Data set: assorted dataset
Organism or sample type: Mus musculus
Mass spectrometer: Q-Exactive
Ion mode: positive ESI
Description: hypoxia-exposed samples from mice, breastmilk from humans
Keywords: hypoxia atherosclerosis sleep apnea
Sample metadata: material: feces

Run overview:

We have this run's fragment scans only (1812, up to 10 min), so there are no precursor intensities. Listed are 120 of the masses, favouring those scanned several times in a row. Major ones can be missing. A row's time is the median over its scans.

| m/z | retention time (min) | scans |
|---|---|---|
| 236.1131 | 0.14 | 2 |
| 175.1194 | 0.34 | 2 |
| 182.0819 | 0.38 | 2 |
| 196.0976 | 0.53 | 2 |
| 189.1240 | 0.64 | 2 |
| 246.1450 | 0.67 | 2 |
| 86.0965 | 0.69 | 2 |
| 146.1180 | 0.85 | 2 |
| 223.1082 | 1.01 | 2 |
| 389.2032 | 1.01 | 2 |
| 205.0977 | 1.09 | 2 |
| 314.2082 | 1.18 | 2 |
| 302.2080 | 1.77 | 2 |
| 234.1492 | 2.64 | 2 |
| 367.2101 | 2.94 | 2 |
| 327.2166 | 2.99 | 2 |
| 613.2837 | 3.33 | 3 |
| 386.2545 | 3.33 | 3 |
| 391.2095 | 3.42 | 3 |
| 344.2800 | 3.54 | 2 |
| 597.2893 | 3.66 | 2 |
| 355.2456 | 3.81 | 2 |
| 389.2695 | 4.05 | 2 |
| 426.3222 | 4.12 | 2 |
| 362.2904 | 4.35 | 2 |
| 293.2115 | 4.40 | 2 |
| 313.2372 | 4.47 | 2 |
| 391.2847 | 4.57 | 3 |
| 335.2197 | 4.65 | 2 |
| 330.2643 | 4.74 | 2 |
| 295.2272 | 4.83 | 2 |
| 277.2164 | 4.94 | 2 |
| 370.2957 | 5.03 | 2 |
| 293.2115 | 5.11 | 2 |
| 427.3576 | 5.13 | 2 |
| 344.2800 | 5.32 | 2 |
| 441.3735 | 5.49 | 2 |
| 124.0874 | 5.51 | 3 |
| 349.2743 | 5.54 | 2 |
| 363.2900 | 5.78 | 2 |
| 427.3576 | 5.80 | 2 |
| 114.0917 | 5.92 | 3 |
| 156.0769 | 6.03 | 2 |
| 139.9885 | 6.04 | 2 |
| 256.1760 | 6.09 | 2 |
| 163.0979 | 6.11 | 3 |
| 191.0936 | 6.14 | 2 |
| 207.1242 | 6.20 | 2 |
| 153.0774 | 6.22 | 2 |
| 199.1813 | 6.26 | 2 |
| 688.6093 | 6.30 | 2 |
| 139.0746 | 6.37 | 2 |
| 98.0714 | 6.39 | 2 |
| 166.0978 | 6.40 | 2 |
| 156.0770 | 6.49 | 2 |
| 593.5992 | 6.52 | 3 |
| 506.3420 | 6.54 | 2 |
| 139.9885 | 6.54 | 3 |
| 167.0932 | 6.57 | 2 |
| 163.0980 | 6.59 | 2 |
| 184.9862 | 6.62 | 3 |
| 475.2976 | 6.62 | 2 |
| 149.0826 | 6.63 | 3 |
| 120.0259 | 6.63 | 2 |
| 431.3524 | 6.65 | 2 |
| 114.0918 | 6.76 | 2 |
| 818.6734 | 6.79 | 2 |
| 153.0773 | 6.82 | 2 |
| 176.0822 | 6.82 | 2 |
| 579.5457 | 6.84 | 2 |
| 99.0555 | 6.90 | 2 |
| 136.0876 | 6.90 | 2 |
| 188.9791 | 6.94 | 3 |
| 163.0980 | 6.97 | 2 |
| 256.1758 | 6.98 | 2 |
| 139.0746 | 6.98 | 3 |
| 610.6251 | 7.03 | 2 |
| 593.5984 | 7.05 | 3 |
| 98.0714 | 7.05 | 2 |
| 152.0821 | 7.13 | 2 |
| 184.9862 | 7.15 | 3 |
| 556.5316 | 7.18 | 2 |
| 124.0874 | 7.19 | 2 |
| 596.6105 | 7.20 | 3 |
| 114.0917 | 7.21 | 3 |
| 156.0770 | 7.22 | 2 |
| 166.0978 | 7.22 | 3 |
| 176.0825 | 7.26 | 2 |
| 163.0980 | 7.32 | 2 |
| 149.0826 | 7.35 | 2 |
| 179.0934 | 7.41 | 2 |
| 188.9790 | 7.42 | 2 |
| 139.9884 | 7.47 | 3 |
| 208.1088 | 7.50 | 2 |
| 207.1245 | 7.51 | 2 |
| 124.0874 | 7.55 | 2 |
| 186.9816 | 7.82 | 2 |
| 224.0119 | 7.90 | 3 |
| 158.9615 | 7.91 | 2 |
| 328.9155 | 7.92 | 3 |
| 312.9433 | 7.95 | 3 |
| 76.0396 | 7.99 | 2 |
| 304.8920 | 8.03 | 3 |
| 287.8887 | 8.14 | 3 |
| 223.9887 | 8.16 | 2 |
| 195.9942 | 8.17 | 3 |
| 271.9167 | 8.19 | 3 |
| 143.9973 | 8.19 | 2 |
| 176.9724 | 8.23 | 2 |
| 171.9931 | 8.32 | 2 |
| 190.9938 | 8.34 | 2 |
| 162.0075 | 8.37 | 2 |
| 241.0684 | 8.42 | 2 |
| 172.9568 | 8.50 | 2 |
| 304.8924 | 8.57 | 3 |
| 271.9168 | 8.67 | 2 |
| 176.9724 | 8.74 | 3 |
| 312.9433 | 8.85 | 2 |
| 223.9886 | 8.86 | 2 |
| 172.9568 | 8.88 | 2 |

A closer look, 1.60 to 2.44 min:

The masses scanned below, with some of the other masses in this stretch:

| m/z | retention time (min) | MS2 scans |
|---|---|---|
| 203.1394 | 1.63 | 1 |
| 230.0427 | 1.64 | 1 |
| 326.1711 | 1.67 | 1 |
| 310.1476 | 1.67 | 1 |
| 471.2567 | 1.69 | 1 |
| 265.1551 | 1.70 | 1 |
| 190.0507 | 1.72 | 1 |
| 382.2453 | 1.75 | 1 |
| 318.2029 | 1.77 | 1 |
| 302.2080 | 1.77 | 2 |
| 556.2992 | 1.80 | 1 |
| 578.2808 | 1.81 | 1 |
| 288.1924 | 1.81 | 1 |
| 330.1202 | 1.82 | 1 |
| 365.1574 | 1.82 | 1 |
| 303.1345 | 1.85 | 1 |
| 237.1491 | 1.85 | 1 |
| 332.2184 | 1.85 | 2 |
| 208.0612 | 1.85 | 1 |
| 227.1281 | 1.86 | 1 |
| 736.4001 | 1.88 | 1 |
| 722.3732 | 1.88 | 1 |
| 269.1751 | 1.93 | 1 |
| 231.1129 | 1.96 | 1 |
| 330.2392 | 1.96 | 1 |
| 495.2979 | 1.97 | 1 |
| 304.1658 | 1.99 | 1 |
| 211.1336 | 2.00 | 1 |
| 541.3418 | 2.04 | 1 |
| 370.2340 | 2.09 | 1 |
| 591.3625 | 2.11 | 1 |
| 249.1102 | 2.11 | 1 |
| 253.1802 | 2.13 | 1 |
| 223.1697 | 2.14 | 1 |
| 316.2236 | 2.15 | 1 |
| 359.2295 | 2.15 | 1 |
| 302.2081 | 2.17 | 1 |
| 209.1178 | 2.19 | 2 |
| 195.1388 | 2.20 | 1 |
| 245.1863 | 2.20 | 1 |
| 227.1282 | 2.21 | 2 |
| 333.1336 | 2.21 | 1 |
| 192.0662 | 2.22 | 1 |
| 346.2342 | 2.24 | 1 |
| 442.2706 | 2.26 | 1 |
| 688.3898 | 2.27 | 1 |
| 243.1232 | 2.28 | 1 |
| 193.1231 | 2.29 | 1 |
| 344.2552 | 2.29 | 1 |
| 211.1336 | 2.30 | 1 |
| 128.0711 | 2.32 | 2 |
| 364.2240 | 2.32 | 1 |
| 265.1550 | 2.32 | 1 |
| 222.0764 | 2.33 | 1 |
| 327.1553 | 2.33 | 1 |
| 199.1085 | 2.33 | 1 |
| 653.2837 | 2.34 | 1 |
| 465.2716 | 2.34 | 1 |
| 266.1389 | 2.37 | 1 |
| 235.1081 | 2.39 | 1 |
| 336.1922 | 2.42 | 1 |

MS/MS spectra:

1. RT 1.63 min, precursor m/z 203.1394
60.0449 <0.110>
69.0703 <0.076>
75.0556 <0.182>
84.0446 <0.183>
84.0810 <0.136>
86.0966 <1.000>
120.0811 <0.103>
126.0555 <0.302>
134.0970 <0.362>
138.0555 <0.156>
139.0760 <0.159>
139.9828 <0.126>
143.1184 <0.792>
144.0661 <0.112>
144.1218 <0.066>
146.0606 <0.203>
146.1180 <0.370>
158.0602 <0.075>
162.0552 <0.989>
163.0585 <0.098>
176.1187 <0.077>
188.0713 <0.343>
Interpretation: Ion C9H19N2O3+, likely [M+H]+ of C9H18N2O3; structure open. Likely class: Carboxylic acids and derivatives.
Ranked candidates for C9H18N2O3 [M+H]+: 0.13 methyl (2S)-2-[(2-aminoacetyl)amino]-4-methylpentanoate, COC(=O)C(CC(C)C)NC(=O)CN; 0.06 methyl (2S,3S)-2-[(2-aminoacetyl)amino]-3-methylpentanoate, CCC(C)C(NC(=O)CN)C(=O)OC; 0.81 something else
Peak formulas, by exact mass: 60.0449: C2H6NO+; 69.0703: C5H9+; 75.0556: C2H7N2O+; 84.0446: C4H6NO+; 84.0810: C5H10N+; 86.0966: C5H12N+; 120.0811: C8H10N+; 126.0555: C6H8NO2+; 139.0760: C8H11O2+; 143.1184: C7H15N2O+ loss of C2H4O2; 144.0661: C6H10NO3+ loss of C3H9N; 146.1180: C7H16NO2+ loss of C2H3NO

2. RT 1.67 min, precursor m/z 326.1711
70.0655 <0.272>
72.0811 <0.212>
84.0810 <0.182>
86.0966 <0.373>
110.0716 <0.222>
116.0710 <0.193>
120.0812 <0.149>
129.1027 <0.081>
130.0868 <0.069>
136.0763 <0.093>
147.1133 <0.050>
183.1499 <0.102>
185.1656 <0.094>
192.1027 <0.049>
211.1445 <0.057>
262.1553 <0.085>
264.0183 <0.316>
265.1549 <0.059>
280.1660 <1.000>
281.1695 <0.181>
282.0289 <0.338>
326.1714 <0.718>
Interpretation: Ion C15H24N3O5+, likely [M+H]+ of C15H23N3O5; structure open.
Peak formulas, by exact mass: 70.0655: C4H8N+; 72.0811: C4H10N+; 84.0810: C5H10N+; 86.0966: C5H12N+; 110.0716: C5H8N3+; 116.0710: C5H10NO2+; 120.0812: C8H10N+; 129.1027: C6H13N2O+; 130.0868: C6H12NO2+; 136.0763: C8H10NO+; 147.1133: C6H15N2O2+; 183.1499: C10H19N2O+; 185.1656: C10H21N2O+; 192.1027: C11H14NO2+; 211.1445: C11H19N2O2+; 262.1553: C14H20N3O2+ loss of CH2O2 + H2O; 265.1549: C14H21N2O3+ loss of CH3NO2; 280.1660: C14H22N3O3+ loss of CH2O2; 326.1714: C15H24N3O5+ precursor

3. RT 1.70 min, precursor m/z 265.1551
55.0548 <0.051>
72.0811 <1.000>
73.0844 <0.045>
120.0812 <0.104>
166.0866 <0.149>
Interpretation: Valylphenylalanine, C14H20N2O3, [M+H]+, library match (level 2). SMILES CC(C)C(N)C(=O)NC(Cc1ccccc1)C(=O)O. Compound class: Organic acids and derivatives / Carboxylic acids and derivatives.
Peak formulas, by exact mass: 55.0548: C4H7+; 72.0811: C4H10N+ valine immonium; 120.0812: C8H10N+ phenylalanine immonium; 166.0866: C9H12NO2+ loss of C5H9NO

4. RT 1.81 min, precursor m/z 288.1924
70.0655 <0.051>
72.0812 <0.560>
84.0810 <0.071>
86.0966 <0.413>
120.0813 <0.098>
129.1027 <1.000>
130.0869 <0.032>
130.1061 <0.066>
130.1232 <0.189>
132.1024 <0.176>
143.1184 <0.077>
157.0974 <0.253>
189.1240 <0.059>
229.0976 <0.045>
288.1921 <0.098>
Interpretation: Ion C13H26N3O4+, likely [M+H]+ of C13H25N3O4; structure open.
Ranked candidates for C13H25N3O4 [M+H]+: 0.32 Gly-Val-Leu, CC(C)CC(NC(=O)C(NC(=O)CN)C(C)C)C(=O)O; 0.07 Gly-Val-Ile, CCC(C)C(NC(=O)C(NC(=O)CN)C(C)C)C(=O)O; 0.61 something else
Peak formulas, by exact mass: 70.0655: C4H8N+; 72.0812: C4H10N+; 84.0810: C5H10N+; 86.0966: C5H12N+; 120.0813: C8H10N+; 129.1027: C6H13N2O+; 130.1232: C7H16NO+; 132.1024: C6H14NO2+; 143.1184: C7H15N2O+; 157.0974: C7H13N2O2+; 189.1240: C8H17N2O3+ loss of C5H9NO; 288.1921: C13H26N3O4+ precursor

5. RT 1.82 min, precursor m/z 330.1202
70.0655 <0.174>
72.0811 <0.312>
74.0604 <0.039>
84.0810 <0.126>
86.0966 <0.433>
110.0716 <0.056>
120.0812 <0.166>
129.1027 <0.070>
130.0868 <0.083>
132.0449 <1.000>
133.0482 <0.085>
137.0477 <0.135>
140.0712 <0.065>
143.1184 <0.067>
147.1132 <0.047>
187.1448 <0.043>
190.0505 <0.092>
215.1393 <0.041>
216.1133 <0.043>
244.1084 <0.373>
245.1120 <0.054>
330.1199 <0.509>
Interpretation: Ranked ion formulas (unconfirmed): C15H16N5O4+, score 0.73. The first would be C15H15N5O4 as [M+H]+. Under C15H16N5O4+: fragments: 244.1084 C13H14N3O2+, 216.1133 C12H14N3O+, 190.0505 C10H8NO3+, 140.0712 C7H10NO2+, 132.0449 C8H6NO+, 120.0812 C8H10N+, 110.0716 C5H8N3+, 84.0810 C5H10N+, 72.0811 C4H10N+, 70.0655 C4H8N+.

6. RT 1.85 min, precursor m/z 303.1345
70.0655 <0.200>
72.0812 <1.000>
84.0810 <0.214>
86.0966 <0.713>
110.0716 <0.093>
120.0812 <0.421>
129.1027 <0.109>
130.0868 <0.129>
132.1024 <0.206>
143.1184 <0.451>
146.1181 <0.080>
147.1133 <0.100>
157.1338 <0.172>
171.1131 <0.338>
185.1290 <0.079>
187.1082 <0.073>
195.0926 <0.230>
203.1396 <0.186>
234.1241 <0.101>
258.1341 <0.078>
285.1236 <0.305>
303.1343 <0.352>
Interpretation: Tentative composition C16H19N2O4+.
Peak formulas, by exact mass: 70.0655: C4H8N+; 72.0812: C4H10N+; 84.0810: C5H10N+; 86.0966: C5H12N+; 120.0812: C8H10N+; 129.1027: C6H13N2O+; 130.0868: C6H12NO2+; 132.1024: C6H14NO2+; 171.1131: C8H15N2O2+; 187.1082: C8H15N2O3+; 195.0926: C13H11N2+; 285.1236: C16H17N2O3+ loss of H2O; 303.1343: C16H19N2O4+ precursor

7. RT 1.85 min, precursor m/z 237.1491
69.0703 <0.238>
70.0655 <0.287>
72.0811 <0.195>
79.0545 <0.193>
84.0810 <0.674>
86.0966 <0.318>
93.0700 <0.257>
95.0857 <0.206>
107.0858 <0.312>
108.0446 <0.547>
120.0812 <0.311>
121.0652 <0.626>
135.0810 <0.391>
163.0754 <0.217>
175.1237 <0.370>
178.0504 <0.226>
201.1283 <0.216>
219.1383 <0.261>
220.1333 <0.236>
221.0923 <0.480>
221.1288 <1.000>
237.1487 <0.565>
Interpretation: Neutral losses: H2O to 219.1383, 2 H2O to 201.1283. By mass alone: 135.0810 C9H11O+, 121.0652 C8H9O+, 107.0858 C8H11+, 95.0857 C7H11+, 93.0700 C7H9+, 86.0966 C5H12N+, 84.0810 C5H10N+, 79.0545 C6H7+, 72.0811 C4H10N+, 70.0655 C4H8N+, 69.0703 C5H9+. Possible markers: 86.0966 (leucine or isoleucine immonium), 84.0810 (lysine or pipecolate immonium), 70.0655 (proline immonium).

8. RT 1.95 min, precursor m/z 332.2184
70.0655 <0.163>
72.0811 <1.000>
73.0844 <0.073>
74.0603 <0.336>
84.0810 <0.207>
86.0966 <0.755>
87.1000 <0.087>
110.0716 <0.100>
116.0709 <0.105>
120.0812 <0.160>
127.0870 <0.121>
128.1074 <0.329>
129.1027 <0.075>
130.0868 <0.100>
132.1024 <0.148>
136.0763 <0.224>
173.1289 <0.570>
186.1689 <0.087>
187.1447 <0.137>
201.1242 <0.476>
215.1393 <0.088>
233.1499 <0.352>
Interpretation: Ion C15H30N3O5+, likely [M+H]+ of C15H29N3O5; structure open.
Ranked candidates for C15H29N3O5 [M+H]+: 0.13 Val-Thr-Leu, CC(C)CC(NC(=O)C(NC(=O)C(N)C(C)C)C(C)O)C(=O)O; 0.05 Val-Thr-Ile, CCC(C)C(NC(=O)C(NC(=O)C(N)C(C)C)C(C)O)C(=O)O; 0.82 something else
Peak formulas, by exact mass: 70.0655: C4H8N+; 72.0811: C4H10N+; 74.0603: C3H8NO+; 84.0810: C5H10N+; 86.0966: C5H12N+; 110.0716: C5H8N3+; 116.0709: C5H10NO2+; 120.0812: C8H10N+; 127.0870: C6H11N2O+; 128.1074: C7H14NO+; 129.1027: C6H13N2O+; 130.0868: C6H12NO2+; 132.1024: C6H14NO2+; 136.0763: C8H10NO+; 173.1289: C8H17N2O2+; 187.1447: C9H19N2O2+; 201.1242: C9H17N2O3+; 215.1393: C10H19N2O3+; 233.1499: C10H21N2O4+ loss of C5H9NO

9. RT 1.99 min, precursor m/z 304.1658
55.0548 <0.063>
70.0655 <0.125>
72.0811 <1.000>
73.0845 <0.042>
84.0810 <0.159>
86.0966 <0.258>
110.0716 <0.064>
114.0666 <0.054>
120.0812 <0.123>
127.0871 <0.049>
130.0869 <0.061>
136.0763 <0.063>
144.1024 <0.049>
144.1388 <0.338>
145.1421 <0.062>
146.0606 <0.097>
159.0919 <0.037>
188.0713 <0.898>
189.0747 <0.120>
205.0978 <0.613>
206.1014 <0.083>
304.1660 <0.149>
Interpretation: [M+H]+, C16H21N3O3, CC(C)C(N)C(=O)NC(Cc1c[nH]c2ccccc12)C(=O)O, Val-trp [level 2].
Peak formulas, by exact mass: 55.0548: C4H7+; 70.0655: C4H8N+; 72.0811: C4H10N+ valine immonium; 84.0810: C5H10N+; 86.0966: C5H12N+; 110.0716: C5H8N3+; 120.0812: C8H10N+; 127.0871: C6H11N2O+; 130.0869: C6H12NO2+; 136.0763: C8H10NO+; 144.1024: C7H14NO2+; 146.0606: C9H8NO+; 159.0919: C10H11N2+ tryptophan immonium; 188.0713: C11H10NO2+; 205.0978: C11H13N2O2+ loss of C5H9NO; 304.1660: C16H22N3O3+ precursor

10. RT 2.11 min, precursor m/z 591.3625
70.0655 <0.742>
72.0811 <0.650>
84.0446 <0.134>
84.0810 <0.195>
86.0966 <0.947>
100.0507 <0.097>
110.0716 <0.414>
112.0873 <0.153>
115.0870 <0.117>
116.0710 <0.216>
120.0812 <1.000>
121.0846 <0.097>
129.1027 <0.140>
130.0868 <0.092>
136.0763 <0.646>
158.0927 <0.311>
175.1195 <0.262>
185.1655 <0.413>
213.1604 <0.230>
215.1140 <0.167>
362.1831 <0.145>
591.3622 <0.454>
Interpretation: By mass alone: 158.0927 C6H12N3O2+, 136.0763 C8H10NO+, 130.0868 C6H12NO2+, 129.1027 C6H13N2O+, 120.0812 C8H10N+, 116.0710 C5H10NO2+, 115.0870 C5H11N2O+, 112.0873 C5H10N3+, 110.0716 C5H8N3+, 100.0507 C3H6N3O+, 86.0966 C5H12N+, 84.0810 C5H10N+, 84.0446 C4H6NO+, 72.0811 C4H10N+, 70.0655 C4H8N+. Possible markers: 136.0763 (tyrosine immonium), 120.0812 (phenylalanine immonium), 110.0716 (histidine immonium).

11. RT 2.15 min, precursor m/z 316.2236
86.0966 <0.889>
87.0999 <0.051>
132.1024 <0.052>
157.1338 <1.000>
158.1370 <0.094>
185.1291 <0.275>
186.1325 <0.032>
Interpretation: Ion C15H30N3O4+, likely [M+H]+ of C15H29N3O4; structure open.
Ranked candidates for C15H29N3O4 [M+H]+: 0.08 Ala-Ile-Ile, CCC(C)C(NC(=O)C(NC(=O)C(C)N)C(C)CC)C(=O)O; 0.06 Ala-Ile-Leu, CCC(C)C(NC(=O)C(C)N)C(=O)NC(CC(C)C)C(=O)O; 0.05 Ala-Leu-Ile, CCC(C)C(NC(=O)C(CC(C)C)NC(=O)C(C)N)C(=O)O; 0.03 Ala-Leu-Leu, CC(C)CC(NC(=O)C(CC(C)C)NC(=O)C(C)N)C(=O)O; 0.78 something else
Peak formulas, by exact mass: 86.0966: C5H12N+; 132.1024: C6H14NO2+; 157.1338: C8H17N2O+; 185.1291: C9H17N2O2+

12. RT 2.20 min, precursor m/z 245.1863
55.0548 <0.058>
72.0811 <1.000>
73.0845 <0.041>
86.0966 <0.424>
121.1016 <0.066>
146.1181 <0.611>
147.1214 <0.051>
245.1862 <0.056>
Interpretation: Ion C12H25N2O3+, likely [M+H]+ of C12H24N2O3; structure open. Likely class: Carboxylic acids and derivatives.
Peak formulas, by exact mass: 55.0548: C4H7+; 72.0811: C4H10N+; 86.0966: C5H12N+; 146.1181: C7H16NO2+ loss of C5H9NO; 245.1862: C12H25N2O3+ precursor

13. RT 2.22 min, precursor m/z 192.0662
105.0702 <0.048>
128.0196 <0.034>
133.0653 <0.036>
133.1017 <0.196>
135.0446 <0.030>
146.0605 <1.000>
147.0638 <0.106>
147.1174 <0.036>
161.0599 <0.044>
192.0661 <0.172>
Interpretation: Ion C10H10NO3+, likely [M+H]+ of C10H9NO3; structure open.
Ranked candidates for C10H9NO3 [M+H]+: 0.43 5-hydroxyindole-3-acetic acid, O=C(O)Cc1c[nH]c2ccc(O)cc12; 0.12 (2-oxo-2,3-dihydro-1H-indol-3-yl)acetic acid, O=C(O)CC1C(O)=Nc2ccccc21; 0.45 something else
Peak formulas, by exact mass: 105.0702: C8H9+ loss of C2HNO3; 146.0605: C9H8NO+ loss of CH2O2; 192.0661: C10H10NO3+ precursor

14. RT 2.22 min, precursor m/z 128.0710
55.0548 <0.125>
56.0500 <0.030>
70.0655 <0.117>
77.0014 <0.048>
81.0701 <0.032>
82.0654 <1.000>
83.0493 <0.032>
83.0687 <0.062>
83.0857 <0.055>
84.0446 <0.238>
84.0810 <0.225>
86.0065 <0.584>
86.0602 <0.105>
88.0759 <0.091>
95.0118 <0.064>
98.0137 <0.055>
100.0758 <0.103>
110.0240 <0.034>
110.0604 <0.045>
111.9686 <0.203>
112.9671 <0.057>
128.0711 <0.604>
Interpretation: Ion formula C6H10NO2+; adduct and structure open.
Ranked candidates for C6H11NO3 [M+H-H2O]+: 0.07 Allysine, NC(CCCC=O)C(=O)O; 0.04 5-oxo-norleucine, CC(=O)CCC(N)C(=O)O; 0.04 4-amino-5-oxohexanoic acid, CC(=O)C(N)CCC(=O)O; 0.85 something else
Peak formulas, by exact mass: 55.0548: C4H7+ loss of C2H3NO2; 70.0655: C4H8N+ loss of C2H2O2; 82.0654: C5H8N+ loss of CH2O2; 84.0446: C4H6NO+ loss of C2H4O; 84.0810: C5H10N+ loss of CO2; 86.0602: C4H8NO+ loss of C2H2O; 100.0758: C5H10NO+ loss of CO; 110.0604: C6H8NO+ loss of H2O; 128.0711: C6H10NO2+ precursor

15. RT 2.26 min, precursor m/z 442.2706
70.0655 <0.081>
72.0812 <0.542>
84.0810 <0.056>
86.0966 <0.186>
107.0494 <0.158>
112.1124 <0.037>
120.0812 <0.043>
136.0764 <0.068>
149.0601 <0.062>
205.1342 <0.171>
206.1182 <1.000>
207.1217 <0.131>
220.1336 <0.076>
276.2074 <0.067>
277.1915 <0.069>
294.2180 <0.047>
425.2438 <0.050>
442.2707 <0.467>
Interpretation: Ion C25H36N3O4+, likely [M+H]+ of C25H35N3O4; structure open.
Ranked candidates for C25H35N3O4 [M+H]+: 0.17 NCCCCN(CCCNC(=O)CCc1ccc(O)cc1)C(=O)CCc1ccc(O)cc1 (in silico); 0.03 O=C(CCc1ccc(O)cc1)NCCCCNCCCNC(=O)CCc1ccc(O)cc1 (in silico); 0.80 something else
Peak formulas, by exact mass: 70.0655: C4H8N+; 72.0812: C4H10N+; 84.0810: C5H10N+; 86.0966: C5H12N+; 107.0494: C7H7O+; 120.0812: C8H10N+; 136.0764: C8H10NO+; 149.0601: C9H9O2+; 205.1342: C12H17N2O+; 206.1182: C12H16NO2+; 220.1336: C13H18NO2+; 276.2074: C16H26N3O+; 277.1915: C16H25N2O2+; 294.2180: C16H28N3O2+; 425.2438: C25H33N2O4+ loss of NH3; 442.2707: C25H36N3O4+ precursor

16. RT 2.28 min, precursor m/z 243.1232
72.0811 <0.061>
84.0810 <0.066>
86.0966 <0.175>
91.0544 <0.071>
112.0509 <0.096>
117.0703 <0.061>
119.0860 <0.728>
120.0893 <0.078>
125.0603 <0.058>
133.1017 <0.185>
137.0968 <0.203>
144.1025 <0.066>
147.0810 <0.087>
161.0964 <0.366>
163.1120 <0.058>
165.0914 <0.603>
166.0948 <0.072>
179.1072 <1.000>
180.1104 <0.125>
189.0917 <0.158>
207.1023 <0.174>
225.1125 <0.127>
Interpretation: Ion C12H19O5+; neutral C12H18O5, RDBE 4; structure open.
Peak formulas, by exact mass: 91.0544: C7H7+; 117.0703: C9H9+; 119.0860: C9H11+; 125.0603: C7H9O2+; 133.1017: C10H13+; 137.0968: C9H13O+; 147.0810: C10H11O+; 161.0964: C11H13O+; 163.1120: C11H15O+ loss of CH4O4; 165.0914: C10H13O2+ loss of C2H6O3; 179.1072: C11H15O2+ loss of CH2O2 + H2O; 189.0917: C12H13O2+ loss of 3 H2O; 207.1023: C12H15O3+ loss of 2 H2O; 225.1125: C12H17O4+ loss of H2O

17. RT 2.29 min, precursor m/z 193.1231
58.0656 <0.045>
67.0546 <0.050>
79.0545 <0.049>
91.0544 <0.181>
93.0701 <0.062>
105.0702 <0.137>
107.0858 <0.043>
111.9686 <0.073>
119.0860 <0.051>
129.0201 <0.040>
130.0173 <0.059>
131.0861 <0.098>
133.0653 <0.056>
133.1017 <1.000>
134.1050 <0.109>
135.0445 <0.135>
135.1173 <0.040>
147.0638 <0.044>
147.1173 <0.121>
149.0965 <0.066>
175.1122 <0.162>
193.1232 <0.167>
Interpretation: Ion formula C12H17O2+; adduct and structure open.
Ranked candidates for C12H16O2 [M+H]+: 0.11 CC(=O)OC1CC2CC1C1CC=CC21; 0.06 C=C(C)C1C=CC2(C)OC(=O)CC2C1; 0.83 something else
Peak formulas, by exact mass: 67.0546: C5H7+; 79.0545: C6H7+; 91.0544: C7H7+; 93.0701: C7H9+; 105.0702: C8H9+ loss of C4H8O2; 107.0858: C8H11+ loss of C4H6O2; 119.0860: C9H11+ loss of C3H6O2; 131.0861: C10H11+ loss of C2H6O2; 133.0653: C9H9O+ loss of C3H8O; 133.1017: C10H13+ loss of C2H4O2; 135.0445: C8H7O2+ loss of C4H10; 147.1173: C11H15+ loss of CH2O2; 149.0965: C10H13O+ loss of C2H4O; 175.1122: C12H15O+ loss of H2O; 193.1232: C12H17O2+ precursor

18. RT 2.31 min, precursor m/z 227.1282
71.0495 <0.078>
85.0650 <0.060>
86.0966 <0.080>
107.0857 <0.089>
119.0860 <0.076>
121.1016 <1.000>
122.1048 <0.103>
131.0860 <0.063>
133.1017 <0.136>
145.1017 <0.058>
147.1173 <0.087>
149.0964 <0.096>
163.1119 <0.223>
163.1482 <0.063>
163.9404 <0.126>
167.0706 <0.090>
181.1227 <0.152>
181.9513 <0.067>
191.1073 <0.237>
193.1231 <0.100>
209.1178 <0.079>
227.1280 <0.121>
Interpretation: Ion formula C12H19O4+; adduct and structure open.
Peak formulas, by exact mass: 71.0495: C4H7O+; 85.0650: C5H9O+; 107.0857: C8H11+; 119.0860: C9H11+; 131.0860: C10H11+; 133.1017: C10H13+ loss of C2H6O4; 145.1017: C11H13+; 147.1173: C11H15+ loss of CH4O4; 149.0964: C10H13O+ loss of C2H6O3; 163.1119: C11H15O+ loss of CH2O2 + H2O; 167.0706: C9H11O3+ loss of C3H8O; 181.1227: C11H17O2+ loss of CH2O2; 191.1073: C12H15O2+ loss of 2 H2O; 209.1178: C12H17O3+ loss of H2O; 227.1280: C12H19O4+ precursor

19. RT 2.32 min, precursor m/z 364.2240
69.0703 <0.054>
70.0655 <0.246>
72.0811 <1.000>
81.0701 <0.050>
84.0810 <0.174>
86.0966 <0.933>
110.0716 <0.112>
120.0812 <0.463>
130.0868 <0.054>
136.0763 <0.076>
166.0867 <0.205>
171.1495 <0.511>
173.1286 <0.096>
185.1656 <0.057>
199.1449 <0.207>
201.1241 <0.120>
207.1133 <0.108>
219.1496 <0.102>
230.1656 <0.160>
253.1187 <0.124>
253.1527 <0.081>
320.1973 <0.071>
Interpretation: Ion C19H30N3O4+, likely [M+H]+ of C19H29N3O4; structure open.
Ranked candidates for C19H29N3O4 [M+H]+: 0.10 Val-Val-Phe, CC(C)C(N)C(=O)NC(C(=O)NC(Cc1ccccc1)C(=O)O)C(C)C; 0.90 something else
Peak formulas, by exact mass: 69.0703: C5H9+; 70.0655: C4H8N+; 72.0811: C4H10N+; 81.0701: C6H9+; 84.0810: C5H10N+; 86.0966: C5H12N+; 110.0716: C5H8N3+; 120.0812: C8H10N+; 130.0868: C6H12NO2+; 136.0763: C8H10NO+; 166.0867: C9H12NO2+; 171.1495: C9H19N2O+; 173.1286: C8H17N2O2+; 185.1656: C10H21N2O+; 199.1449: C10H19N2O2+; 201.1241: C9H17N2O3+; 207.1133: C11H15N2O2+; 219.1496: C13H19N2O+; 230.1656: C14H20N3+; 253.1187: C12H17N2O4+; 320.1973: C17H26N3O3+ loss of C2H4O

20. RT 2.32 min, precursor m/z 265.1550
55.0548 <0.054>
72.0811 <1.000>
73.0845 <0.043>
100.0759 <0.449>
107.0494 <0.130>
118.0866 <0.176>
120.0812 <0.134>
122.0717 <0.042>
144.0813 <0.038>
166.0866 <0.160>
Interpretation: Ion C14H21N2O3+, likely [M+H]+ of C14H20N2O3; structure open. Likely class: Carboxylic acids and derivatives.
Ranked candidates for C14H20N2O3 [M+H]+: 0.39 Valylphenylalanine, CC(C)C(N)C(=O)NC(Cc1ccccc1)C(=O)O; 0.61 something else
Peak formulas, by exact mass: 55.0548: C4H7+; 72.0811: C4H10N+; 100.0759: C5H10NO+; 107.0494: C7H7O+; 118.0866: C5H12NO2+; 120.0812: C8H10N+; 166.0866: C9H12NO2+ loss of C5H9NO

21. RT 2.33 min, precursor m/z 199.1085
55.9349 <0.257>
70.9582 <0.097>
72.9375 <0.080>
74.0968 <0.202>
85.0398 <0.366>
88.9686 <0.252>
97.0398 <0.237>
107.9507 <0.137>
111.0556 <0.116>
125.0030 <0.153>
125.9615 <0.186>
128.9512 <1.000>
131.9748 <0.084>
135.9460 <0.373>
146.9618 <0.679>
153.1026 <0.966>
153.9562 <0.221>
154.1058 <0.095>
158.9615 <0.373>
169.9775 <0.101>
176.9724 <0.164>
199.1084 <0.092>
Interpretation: Ion C9H15N2O3+, likely [M+H]+ of C9H14N2O3; structure open. Some main peaks are unassigned, so the spectrum may be mixed.

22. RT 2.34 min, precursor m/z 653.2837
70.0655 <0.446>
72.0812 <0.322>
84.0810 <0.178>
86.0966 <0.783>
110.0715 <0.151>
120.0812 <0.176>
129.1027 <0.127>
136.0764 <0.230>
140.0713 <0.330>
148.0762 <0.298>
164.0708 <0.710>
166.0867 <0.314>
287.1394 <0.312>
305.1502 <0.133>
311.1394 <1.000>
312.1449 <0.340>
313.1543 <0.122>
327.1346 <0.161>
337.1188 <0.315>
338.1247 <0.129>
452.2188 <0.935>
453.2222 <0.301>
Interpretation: By mass alone: 140.0713 C7H10NO2+, 136.0764 C8H10NO+, 129.1027 C6H13N2O+, 120.0812 C8H10N+, 110.0715 C5H8N3+, 86.0966 C5H12N+, 84.0810 C5H10N+, 72.0812 C4H10N+, 70.0655 C4H8N+. Possible markers: 136.0764 (tyrosine immonium), 120.0812 (phenylalanine immonium), 110.0715 (histidine immonium).

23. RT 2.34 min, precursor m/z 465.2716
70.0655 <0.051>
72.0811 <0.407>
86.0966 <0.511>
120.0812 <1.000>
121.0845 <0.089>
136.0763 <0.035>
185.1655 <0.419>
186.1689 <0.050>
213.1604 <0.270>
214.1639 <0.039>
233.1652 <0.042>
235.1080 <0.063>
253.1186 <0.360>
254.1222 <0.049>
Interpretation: Ion formula C23H37N4O6+; adduct and structure open. Likely class: Polypeptides.
Peak formulas, by exact mass: 70.0655: C4H8N+; 72.0811: C4H10N+; 86.0966: C5H12N+; 120.0812: C8H10N+; 185.1655: C10H21N2O+; 213.1604: C11H21N2O2+; 233.1652: C14H21N2O+; 235.1080: C12H15N2O3+; 253.1186: C12H17N2O4+

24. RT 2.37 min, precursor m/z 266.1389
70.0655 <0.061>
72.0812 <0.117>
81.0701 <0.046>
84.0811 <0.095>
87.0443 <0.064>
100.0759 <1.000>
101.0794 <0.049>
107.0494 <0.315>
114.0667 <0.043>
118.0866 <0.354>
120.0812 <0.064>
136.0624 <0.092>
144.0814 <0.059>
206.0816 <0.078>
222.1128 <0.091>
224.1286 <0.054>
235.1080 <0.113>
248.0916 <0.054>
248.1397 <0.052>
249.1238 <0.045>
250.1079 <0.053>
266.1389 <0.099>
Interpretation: Ion formula C14H20NO4+; adduct and structure open.
Peak formulas, by exact mass: 70.0655: C4H8N+; 72.0812: C4H10N+; 81.0701: C6H9+; 84.0811: C5H10N+; 87.0443: C4H7O2+; 100.0759: C5H10NO+; 107.0494: C7H7O+; 118.0866: C5H12NO2+; 120.0812: C8H10N+; 144.0814: C10H10N+; 206.0816: C11H12NO3+ loss of C3H8O; 222.1128: C12H16NO3+ loss of C2H4O; 224.1286: C12H18NO3+ loss of C2H2O; 250.1079: C13H16NO4+ loss of CH4; 266.1389: C14H20NO4+ precursor

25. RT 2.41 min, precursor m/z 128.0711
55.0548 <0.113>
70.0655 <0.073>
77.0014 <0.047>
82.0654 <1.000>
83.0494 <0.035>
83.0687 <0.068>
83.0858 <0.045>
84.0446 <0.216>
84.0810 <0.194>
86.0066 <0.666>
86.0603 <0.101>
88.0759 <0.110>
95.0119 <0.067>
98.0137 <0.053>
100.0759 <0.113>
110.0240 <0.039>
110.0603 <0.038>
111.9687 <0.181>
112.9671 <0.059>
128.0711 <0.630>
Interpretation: Ion formula C6H10NO2+; adduct and structure open.
Ranked candidates for C6H11NO3 [M+H-H2O]+: 0.07 Allysine, NC(CCCC=O)C(=O)O; 0.04 5-oxo-norleucine, CC(=O)CCC(N)C(=O)O; 0.04 4-amino-5-oxohexanoic acid, CC(=O)C(N)CCC(=O)O; 0.85 something else
Peak formulas, by exact mass: 55.0548: C4H7+ loss of C2H3NO2; 70.0655: C4H8N+ loss of C2H2O2; 82.0654: C5H8N+ loss of CH2O2; 84.0446: C4H6NO+ loss of C2H4O; 84.0810: C5H10N+ loss of CO2; 86.0603: C4H8NO+ loss of C2H2O; 100.0759: C5H10NO+ loss of CO; 128.0711: C6H10NO2+ precursor

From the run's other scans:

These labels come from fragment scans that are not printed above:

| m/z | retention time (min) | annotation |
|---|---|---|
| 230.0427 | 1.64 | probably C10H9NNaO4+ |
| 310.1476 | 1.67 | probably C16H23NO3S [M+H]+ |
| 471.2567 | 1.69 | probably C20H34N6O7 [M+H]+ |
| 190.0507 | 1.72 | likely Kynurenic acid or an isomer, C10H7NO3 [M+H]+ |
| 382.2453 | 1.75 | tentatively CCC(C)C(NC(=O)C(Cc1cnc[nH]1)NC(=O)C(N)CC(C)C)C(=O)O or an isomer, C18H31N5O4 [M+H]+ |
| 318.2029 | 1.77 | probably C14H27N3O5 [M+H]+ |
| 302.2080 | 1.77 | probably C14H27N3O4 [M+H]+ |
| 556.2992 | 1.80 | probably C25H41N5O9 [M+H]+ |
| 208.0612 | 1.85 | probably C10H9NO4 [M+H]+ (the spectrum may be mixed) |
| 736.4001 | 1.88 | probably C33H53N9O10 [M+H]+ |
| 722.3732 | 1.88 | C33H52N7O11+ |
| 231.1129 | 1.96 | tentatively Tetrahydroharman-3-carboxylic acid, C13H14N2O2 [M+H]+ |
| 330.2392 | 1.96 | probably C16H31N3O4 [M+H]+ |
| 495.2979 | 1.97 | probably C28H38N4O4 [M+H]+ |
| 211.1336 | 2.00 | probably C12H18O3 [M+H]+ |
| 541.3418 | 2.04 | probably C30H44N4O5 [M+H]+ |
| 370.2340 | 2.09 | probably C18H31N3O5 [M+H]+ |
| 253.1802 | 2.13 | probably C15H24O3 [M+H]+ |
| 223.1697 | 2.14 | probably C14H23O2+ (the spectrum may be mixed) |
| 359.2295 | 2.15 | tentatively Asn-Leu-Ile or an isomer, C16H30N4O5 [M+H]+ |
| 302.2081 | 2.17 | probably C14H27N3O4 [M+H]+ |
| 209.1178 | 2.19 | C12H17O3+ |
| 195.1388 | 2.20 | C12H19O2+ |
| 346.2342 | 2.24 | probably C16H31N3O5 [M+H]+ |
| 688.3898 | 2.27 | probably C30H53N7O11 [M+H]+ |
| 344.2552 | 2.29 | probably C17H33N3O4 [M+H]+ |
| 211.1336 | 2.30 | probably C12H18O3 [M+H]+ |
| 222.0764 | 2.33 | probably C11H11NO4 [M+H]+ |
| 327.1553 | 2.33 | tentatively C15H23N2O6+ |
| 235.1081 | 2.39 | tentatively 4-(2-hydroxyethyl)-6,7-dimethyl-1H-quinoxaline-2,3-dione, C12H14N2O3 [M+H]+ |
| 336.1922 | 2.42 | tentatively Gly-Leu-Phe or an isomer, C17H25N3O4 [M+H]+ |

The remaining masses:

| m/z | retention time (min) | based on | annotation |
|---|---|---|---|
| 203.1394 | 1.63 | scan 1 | probably C9H18N2O3 [M+H]+ |
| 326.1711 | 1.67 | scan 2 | probably C15H23N3O5 [M+H]+ |
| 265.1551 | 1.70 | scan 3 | putatively Valylphenylalanine, C14H20N2O3 [M+H]+ |
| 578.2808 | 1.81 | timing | probably [M+Na]+ of the molecule that gives 556.2992 (C25H41N5O9) |
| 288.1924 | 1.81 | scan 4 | probably C13H25N3O4 [M+H]+ |
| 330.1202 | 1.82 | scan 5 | unknown |
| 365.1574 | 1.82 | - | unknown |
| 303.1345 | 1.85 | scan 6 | tentatively C16H19N2O4+ |
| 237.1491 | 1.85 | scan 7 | unknown |
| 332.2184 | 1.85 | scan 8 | probably C15H29N3O5 [M+H]+ |
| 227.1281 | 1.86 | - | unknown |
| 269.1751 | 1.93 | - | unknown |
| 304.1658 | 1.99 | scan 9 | putatively Val-trp, C16H21N3O3 [M+H]+ |
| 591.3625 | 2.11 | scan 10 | unknown |
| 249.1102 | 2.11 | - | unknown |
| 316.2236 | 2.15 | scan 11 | probably C15H29N3O4 [M+H]+ |
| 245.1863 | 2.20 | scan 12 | probably C12H24N2O3 [M+H]+ |
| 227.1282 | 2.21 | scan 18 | C12H19O4+ |
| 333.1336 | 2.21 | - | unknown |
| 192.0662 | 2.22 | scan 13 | probably C10H9NO3 [M+H]+ |
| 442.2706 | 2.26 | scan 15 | probably C25H35N3O4 [M+H]+ |
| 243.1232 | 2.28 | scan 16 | C12H19O5+ |
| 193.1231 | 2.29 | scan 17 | C12H17O2+ |
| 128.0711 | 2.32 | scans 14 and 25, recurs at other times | C6H10NO2+ (perhaps background, or a peak's tail) |
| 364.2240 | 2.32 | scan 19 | probably C19H29N3O4 [M+H]+ |
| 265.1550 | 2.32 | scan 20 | probably C14H20N2O3 [M+H]+ |
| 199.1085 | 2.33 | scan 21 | probably C9H14N2O3 [M+H]+ (the spectrum may be mixed) |
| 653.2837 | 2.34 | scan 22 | unknown |
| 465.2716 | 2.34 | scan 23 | C23H37N4O6+ |
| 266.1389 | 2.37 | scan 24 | C14H20NO4+ |

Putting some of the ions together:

- At 1.80 min, 2 masses probably come from one molecule, C25H41N5O9: 556.2992 [M+H]+ and 578.2808 [M+Na]+.